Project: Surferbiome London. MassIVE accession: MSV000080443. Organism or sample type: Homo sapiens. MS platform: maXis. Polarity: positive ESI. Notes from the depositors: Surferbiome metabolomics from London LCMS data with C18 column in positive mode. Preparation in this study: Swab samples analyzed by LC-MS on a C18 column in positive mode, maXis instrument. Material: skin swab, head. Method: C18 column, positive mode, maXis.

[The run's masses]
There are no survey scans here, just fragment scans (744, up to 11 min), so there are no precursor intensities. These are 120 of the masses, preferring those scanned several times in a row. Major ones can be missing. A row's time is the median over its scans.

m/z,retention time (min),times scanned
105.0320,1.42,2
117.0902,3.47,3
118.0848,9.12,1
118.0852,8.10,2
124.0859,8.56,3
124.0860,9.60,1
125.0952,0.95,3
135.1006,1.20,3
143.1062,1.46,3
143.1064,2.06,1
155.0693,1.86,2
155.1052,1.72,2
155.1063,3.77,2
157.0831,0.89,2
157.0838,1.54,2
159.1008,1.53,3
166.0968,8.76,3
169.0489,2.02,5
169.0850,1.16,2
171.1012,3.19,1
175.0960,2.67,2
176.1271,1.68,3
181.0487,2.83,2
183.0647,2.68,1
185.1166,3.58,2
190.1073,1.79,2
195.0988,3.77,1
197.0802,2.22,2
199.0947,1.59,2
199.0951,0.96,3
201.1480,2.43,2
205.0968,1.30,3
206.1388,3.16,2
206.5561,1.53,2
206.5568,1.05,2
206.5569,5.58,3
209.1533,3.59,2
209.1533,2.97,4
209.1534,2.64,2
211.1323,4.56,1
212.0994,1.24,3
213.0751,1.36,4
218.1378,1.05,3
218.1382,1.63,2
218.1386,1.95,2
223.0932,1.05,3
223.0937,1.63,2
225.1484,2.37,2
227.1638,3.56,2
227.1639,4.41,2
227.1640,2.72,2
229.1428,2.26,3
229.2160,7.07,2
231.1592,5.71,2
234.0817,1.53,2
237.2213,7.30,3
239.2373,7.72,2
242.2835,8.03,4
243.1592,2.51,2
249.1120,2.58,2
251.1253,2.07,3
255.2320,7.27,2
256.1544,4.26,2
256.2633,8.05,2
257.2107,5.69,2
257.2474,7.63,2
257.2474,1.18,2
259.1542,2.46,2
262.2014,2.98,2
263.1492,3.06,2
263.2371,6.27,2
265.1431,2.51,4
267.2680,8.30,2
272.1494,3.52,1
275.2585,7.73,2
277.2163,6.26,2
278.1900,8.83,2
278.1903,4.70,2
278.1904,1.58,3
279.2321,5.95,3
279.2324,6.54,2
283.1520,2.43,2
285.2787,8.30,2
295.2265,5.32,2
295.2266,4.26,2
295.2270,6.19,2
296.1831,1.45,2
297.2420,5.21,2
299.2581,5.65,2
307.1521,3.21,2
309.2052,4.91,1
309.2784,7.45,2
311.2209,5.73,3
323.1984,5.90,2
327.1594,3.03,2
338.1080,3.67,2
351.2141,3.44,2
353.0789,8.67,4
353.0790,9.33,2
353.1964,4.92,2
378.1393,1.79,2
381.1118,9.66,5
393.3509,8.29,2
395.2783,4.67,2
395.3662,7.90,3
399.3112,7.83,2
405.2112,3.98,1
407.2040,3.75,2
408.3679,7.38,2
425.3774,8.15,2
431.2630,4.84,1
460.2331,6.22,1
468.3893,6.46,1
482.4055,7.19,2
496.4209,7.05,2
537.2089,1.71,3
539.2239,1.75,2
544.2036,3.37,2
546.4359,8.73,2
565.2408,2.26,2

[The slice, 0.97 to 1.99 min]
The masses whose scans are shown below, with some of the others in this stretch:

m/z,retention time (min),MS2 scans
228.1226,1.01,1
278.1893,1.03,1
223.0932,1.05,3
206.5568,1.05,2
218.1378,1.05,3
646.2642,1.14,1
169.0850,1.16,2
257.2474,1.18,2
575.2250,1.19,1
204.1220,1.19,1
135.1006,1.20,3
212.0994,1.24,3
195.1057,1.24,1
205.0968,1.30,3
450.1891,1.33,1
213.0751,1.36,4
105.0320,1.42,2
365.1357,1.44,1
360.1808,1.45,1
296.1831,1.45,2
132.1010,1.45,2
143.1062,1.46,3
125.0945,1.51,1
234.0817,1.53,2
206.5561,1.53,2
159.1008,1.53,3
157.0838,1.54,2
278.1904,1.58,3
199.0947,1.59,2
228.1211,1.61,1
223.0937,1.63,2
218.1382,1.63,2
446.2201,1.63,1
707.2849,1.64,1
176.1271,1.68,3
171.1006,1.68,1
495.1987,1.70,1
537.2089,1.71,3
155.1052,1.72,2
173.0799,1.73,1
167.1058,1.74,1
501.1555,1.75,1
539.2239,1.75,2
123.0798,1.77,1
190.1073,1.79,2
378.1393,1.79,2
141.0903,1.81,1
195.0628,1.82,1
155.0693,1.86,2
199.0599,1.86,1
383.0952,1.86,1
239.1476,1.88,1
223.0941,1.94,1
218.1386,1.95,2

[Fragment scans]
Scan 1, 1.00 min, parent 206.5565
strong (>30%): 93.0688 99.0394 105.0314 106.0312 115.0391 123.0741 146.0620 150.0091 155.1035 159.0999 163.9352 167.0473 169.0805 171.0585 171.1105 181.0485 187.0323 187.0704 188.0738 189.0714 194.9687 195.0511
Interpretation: Unassigned.

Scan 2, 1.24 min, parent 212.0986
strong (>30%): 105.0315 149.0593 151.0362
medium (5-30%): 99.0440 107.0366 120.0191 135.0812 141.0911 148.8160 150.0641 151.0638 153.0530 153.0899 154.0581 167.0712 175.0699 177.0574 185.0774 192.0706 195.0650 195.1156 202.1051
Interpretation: Small ions: 99.0440 C5H7O2+.

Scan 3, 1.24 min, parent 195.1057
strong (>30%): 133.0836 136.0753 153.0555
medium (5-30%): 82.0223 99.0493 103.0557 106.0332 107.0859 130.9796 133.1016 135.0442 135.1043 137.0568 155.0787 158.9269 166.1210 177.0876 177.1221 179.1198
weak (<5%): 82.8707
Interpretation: Unassigned.

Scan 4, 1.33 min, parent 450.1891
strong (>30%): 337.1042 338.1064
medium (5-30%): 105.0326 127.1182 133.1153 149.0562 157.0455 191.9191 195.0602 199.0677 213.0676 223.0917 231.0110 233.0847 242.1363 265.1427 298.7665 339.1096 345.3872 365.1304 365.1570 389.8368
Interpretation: Ion formula probably C24H29NNaO6+. Confidence 0.54.
Assigned peaks: 105.0326 = C7H5O+; 149.0562 = C7H10NaO2+; 157.0455 = C5H10NaO4+; 265.1427 = C15H21O4+

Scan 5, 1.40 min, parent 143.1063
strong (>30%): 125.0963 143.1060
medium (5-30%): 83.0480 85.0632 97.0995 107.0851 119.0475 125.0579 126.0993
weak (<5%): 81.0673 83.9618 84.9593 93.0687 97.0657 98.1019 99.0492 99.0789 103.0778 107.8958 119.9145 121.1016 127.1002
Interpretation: Ion formula C8H15O2+; adduct and structure open. Confidence 0.97.
Possible structures for C8H14O2 [M+H]+ (probability): CCCC1CCCC(=O)O1 21%; gamma-Octanolactone, CCCCC1CCC(=O)O1 9%; 2,3,3a,4,5,6,7,7a-octahydro-1-benzofuran-2-ol, OC1CC2CCCCC2O1 4%; 7-ethyloxepan-2-one, CCC1CCCCC(=O)O1 3%; not listed 63%
Assigned peaks: 83.0480 = C5H7O+; 93.0687 = C7H9+; 107.0851 = C8H11+; 125.0963 = C8H13O+; 143.1060 = C8H15O2+ (precursor)

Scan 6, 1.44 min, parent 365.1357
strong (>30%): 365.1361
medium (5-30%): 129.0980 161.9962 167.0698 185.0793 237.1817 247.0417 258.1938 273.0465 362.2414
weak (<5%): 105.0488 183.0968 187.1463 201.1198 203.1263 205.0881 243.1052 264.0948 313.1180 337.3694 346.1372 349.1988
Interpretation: Ion formula probably C20H22NaO5+. Another ion of the same compound would help confirm this.

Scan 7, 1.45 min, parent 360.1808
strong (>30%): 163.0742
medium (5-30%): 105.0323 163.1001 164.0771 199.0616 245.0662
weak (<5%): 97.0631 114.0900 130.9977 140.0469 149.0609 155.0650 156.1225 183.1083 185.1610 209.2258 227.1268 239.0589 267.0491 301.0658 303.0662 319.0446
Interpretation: Ion formula probably C20H26NO5+. Confidence 0.81.
Assigned peaks: 105.0323 = C7H5O+; 163.0742 = C10H11O2+; 227.1268 = C12H19O4+

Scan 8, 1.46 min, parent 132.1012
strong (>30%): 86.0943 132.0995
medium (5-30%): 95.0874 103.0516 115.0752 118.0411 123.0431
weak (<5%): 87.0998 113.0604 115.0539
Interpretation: Ion formula C6H14NO2+; adduct and structure open. This scan alone may not settle the call.

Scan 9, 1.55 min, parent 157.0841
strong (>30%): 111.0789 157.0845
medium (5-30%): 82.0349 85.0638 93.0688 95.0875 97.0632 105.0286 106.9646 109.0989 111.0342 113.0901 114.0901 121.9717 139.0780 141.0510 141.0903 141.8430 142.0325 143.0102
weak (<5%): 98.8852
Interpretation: Precursor loses CH2O2 to 111.0789, C2H4O2 to 97.0632. Small ions: 93.0688 C7H9+.

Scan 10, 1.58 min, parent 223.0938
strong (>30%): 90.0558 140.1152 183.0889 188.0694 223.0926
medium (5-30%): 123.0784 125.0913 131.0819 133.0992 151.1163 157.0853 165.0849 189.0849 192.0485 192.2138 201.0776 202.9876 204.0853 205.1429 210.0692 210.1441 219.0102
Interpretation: Ion formula probably C10H16NaO4+. This scan alone may not settle the call. Much of the strong signal is not assigned to this ion.

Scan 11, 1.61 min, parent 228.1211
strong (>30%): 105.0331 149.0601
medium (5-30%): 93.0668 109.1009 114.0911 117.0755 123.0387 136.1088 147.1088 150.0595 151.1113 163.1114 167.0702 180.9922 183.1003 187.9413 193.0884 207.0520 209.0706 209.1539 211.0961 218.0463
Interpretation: Small ions: 163.1114 C11H15O+, 151.1113 C10H15O+, 114.0911 C6H12NO+, 109.1009 C8H13+.

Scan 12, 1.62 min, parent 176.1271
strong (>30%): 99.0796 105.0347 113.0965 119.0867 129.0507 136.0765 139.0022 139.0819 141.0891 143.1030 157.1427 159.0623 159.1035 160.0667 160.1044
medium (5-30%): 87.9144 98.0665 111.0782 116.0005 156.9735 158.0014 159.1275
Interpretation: Ion formula C8H18NO3+; adduct and structure open. This scan alone may not settle the call. Much of the strong signal is not assigned to this ion.

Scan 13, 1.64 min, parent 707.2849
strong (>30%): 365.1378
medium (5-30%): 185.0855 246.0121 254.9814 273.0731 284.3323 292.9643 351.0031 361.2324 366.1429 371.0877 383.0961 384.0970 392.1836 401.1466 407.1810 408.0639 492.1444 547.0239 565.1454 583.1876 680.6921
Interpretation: Unassigned.

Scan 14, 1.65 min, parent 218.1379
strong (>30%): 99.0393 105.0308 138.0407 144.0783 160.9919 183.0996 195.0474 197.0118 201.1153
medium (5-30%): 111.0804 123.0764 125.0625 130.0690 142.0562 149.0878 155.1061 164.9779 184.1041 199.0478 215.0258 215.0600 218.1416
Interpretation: Ion formula C10H20NO4+; adduct and structure open. This scan alone may not settle the call. Much of the strong signal is not assigned to this ion.

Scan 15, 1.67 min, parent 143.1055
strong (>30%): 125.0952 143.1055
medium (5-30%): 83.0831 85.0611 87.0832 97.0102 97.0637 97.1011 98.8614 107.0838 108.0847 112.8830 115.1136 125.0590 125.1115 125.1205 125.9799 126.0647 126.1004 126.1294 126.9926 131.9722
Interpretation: Precursor loses H2O to 125.0952, 2 H2O to 107.0838, C2H6O to 97.0637, C2H4O2 to 83.0831. Small ions: 97.1011 C7H13+.

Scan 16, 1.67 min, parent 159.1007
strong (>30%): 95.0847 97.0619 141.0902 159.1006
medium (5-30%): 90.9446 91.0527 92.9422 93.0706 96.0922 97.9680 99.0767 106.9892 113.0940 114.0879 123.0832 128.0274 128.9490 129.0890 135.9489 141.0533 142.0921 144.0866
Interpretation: Ion formula probably C8H15O3+. This scan alone may not settle the call.

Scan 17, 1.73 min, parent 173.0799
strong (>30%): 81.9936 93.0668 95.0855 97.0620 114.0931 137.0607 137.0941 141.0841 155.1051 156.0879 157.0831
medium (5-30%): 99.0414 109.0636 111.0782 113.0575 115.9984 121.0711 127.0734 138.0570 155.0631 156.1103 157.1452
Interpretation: Ion formula probably C8H13O4+. This scan alone may not settle the call. Much of the strong signal is not assigned to this ion.

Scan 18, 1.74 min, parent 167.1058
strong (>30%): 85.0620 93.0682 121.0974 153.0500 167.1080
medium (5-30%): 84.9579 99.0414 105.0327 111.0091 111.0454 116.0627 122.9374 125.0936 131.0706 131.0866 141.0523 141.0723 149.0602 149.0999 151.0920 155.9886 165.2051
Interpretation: Precursor loses C2H2O to 125.0936, C5H8 to 99.0414.

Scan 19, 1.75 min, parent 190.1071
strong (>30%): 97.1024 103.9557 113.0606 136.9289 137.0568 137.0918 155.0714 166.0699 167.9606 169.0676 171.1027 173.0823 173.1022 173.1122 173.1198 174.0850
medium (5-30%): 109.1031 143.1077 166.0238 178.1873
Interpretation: Ion formula C8H16NO4+; adduct and structure open. This scan alone may not settle the call. Much of the strong signal is not assigned to this ion.

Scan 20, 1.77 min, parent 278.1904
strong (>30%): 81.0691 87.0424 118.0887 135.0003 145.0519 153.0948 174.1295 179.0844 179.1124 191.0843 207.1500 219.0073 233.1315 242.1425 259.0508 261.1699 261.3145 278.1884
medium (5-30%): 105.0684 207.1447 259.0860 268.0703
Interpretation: Ion formula probably C20H24N+. Much of the strong signal is not assigned to this ion.

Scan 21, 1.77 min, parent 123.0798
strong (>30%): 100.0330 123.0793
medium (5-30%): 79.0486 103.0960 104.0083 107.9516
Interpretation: Ion formula probably C8H11O+. Possibly formed in the source.

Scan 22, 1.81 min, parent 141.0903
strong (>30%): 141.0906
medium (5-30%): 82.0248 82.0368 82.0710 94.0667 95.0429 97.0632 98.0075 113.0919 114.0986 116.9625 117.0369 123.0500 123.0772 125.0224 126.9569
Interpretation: Ion formula probably C8H13O2+. This scan alone may not settle the call.

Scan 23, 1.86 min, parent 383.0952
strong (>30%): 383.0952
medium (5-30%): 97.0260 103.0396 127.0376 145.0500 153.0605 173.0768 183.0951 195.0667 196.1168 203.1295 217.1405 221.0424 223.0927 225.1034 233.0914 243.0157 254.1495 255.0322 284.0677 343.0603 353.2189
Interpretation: Ion formula probably C15H20NaO10+. Another ion of the same compound would help confirm this.

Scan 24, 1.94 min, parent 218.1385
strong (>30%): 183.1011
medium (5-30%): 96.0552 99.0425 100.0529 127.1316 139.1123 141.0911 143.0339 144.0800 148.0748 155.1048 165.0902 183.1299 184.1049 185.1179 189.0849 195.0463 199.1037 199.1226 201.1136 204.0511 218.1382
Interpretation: Ion formula C10H20NO4+; adduct and structure open. Confidence 0.99.
Assigned peaks: 141.0911 = C8H13O2+; 148.0748 = C9H10NO+; 165.0902 = C10H13O2+; 183.1011 = C10H15O3+; 218.1382 = C10H20NO4+ (precursor)

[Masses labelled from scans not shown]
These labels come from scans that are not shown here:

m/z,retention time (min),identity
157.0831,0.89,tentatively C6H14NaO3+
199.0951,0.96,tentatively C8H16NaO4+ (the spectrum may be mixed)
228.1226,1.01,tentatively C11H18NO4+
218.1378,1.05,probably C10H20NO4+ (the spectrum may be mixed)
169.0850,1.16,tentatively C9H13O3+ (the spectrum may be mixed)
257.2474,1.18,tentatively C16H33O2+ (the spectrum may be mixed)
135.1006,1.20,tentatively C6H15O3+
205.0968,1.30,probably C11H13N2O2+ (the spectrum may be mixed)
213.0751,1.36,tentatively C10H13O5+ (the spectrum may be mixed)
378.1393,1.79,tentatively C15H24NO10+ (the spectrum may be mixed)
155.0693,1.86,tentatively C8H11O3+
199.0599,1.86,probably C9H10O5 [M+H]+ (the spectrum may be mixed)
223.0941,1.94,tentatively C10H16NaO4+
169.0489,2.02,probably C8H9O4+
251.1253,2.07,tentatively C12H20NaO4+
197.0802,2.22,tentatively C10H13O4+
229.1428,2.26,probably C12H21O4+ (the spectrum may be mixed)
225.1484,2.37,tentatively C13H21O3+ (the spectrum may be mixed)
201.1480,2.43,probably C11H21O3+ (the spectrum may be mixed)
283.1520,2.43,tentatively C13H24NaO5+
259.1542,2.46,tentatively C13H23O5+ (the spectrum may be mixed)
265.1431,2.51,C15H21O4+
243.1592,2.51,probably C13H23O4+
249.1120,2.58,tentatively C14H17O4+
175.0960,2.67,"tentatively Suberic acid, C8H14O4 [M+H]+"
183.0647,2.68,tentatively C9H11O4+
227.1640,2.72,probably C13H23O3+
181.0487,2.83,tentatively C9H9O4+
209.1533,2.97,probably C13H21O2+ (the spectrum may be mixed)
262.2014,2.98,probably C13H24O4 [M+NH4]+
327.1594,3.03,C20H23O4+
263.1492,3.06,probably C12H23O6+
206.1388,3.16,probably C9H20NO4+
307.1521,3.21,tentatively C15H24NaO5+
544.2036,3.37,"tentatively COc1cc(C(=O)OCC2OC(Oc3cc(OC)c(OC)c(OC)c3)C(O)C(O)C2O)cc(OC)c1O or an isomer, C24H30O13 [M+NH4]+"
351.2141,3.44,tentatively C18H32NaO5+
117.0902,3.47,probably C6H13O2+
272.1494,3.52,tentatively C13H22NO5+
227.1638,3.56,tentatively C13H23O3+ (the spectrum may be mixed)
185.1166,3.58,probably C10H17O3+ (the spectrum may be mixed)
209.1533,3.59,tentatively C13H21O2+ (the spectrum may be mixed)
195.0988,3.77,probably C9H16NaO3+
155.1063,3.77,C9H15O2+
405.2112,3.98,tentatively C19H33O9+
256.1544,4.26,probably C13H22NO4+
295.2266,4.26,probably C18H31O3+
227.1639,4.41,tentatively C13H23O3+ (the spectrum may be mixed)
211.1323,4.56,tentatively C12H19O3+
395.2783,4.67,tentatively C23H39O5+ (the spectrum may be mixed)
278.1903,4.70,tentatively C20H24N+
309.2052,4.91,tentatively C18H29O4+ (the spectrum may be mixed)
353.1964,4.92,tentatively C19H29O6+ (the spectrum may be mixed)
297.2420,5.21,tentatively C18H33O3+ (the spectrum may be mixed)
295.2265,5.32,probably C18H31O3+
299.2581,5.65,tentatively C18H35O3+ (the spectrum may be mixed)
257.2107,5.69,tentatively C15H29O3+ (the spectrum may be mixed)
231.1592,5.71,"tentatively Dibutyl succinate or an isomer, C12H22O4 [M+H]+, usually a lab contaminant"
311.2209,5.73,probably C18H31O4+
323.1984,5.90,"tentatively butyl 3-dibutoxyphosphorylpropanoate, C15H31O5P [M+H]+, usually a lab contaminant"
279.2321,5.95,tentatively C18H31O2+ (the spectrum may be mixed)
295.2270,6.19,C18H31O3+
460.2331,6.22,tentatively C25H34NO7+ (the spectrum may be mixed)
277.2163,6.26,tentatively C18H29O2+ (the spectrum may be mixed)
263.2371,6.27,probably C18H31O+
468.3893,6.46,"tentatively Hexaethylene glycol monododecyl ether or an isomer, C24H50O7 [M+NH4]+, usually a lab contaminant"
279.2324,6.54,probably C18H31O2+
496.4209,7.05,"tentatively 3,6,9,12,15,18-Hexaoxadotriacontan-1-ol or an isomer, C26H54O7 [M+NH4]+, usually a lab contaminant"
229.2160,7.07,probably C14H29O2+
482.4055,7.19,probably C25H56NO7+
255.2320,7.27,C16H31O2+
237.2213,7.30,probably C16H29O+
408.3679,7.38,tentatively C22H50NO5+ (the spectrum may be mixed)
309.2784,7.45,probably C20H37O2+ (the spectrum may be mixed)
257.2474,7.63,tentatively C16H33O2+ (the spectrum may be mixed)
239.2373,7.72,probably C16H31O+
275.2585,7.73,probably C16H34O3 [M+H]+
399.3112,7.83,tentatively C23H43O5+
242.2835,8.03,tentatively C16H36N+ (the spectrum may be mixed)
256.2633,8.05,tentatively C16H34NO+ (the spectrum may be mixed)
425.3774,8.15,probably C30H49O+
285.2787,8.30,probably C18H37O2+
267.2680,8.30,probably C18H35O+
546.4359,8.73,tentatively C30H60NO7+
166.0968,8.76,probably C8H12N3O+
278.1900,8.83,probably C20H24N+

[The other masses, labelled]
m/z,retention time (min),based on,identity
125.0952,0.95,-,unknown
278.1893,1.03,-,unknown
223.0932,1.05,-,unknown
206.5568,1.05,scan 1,unknown
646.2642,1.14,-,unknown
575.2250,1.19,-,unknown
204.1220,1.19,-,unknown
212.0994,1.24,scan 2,unknown
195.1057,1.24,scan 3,unknown
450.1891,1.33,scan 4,tentatively C24H29NNaO6+
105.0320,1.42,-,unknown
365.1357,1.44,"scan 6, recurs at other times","tentatively C20H22NaO5+ (perhaps background, or a peak's tail)"
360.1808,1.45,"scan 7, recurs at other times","tentatively C20H26NO5+ (perhaps background, or a peak's tail)"
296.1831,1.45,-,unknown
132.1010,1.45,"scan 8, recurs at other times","probably C6H14NO2+ (perhaps background, or a peak's tail)"
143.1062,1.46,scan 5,C8H15O2+
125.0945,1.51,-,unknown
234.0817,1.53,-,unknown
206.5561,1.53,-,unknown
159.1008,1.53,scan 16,tentatively C8H15O3+
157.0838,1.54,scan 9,unknown
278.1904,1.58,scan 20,tentatively C20H24N+ (the spectrum may be mixed)
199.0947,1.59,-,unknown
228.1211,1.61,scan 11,unknown
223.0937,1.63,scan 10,tentatively C10H16NaO4+ (the spectrum may be mixed)
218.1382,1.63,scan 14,probably C10H20NO4+ (the spectrum may be mixed)
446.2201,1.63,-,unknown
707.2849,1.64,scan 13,unknown
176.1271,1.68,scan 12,probably C8H18NO3+ (the spectrum may be mixed)
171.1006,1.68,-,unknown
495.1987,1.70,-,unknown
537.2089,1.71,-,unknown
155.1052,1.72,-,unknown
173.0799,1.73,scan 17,tentatively C8H13O4+ (the spectrum may be mixed)
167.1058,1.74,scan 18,unknown
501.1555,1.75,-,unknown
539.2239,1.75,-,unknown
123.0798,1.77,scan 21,tentatively C8H11O+
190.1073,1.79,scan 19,probably C8H16NO4+ (the spectrum may be mixed)
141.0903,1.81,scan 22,tentatively C8H13O2+
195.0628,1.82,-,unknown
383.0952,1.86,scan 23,tentatively C15H20NaO10+
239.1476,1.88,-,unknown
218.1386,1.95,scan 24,C10H20NO4+
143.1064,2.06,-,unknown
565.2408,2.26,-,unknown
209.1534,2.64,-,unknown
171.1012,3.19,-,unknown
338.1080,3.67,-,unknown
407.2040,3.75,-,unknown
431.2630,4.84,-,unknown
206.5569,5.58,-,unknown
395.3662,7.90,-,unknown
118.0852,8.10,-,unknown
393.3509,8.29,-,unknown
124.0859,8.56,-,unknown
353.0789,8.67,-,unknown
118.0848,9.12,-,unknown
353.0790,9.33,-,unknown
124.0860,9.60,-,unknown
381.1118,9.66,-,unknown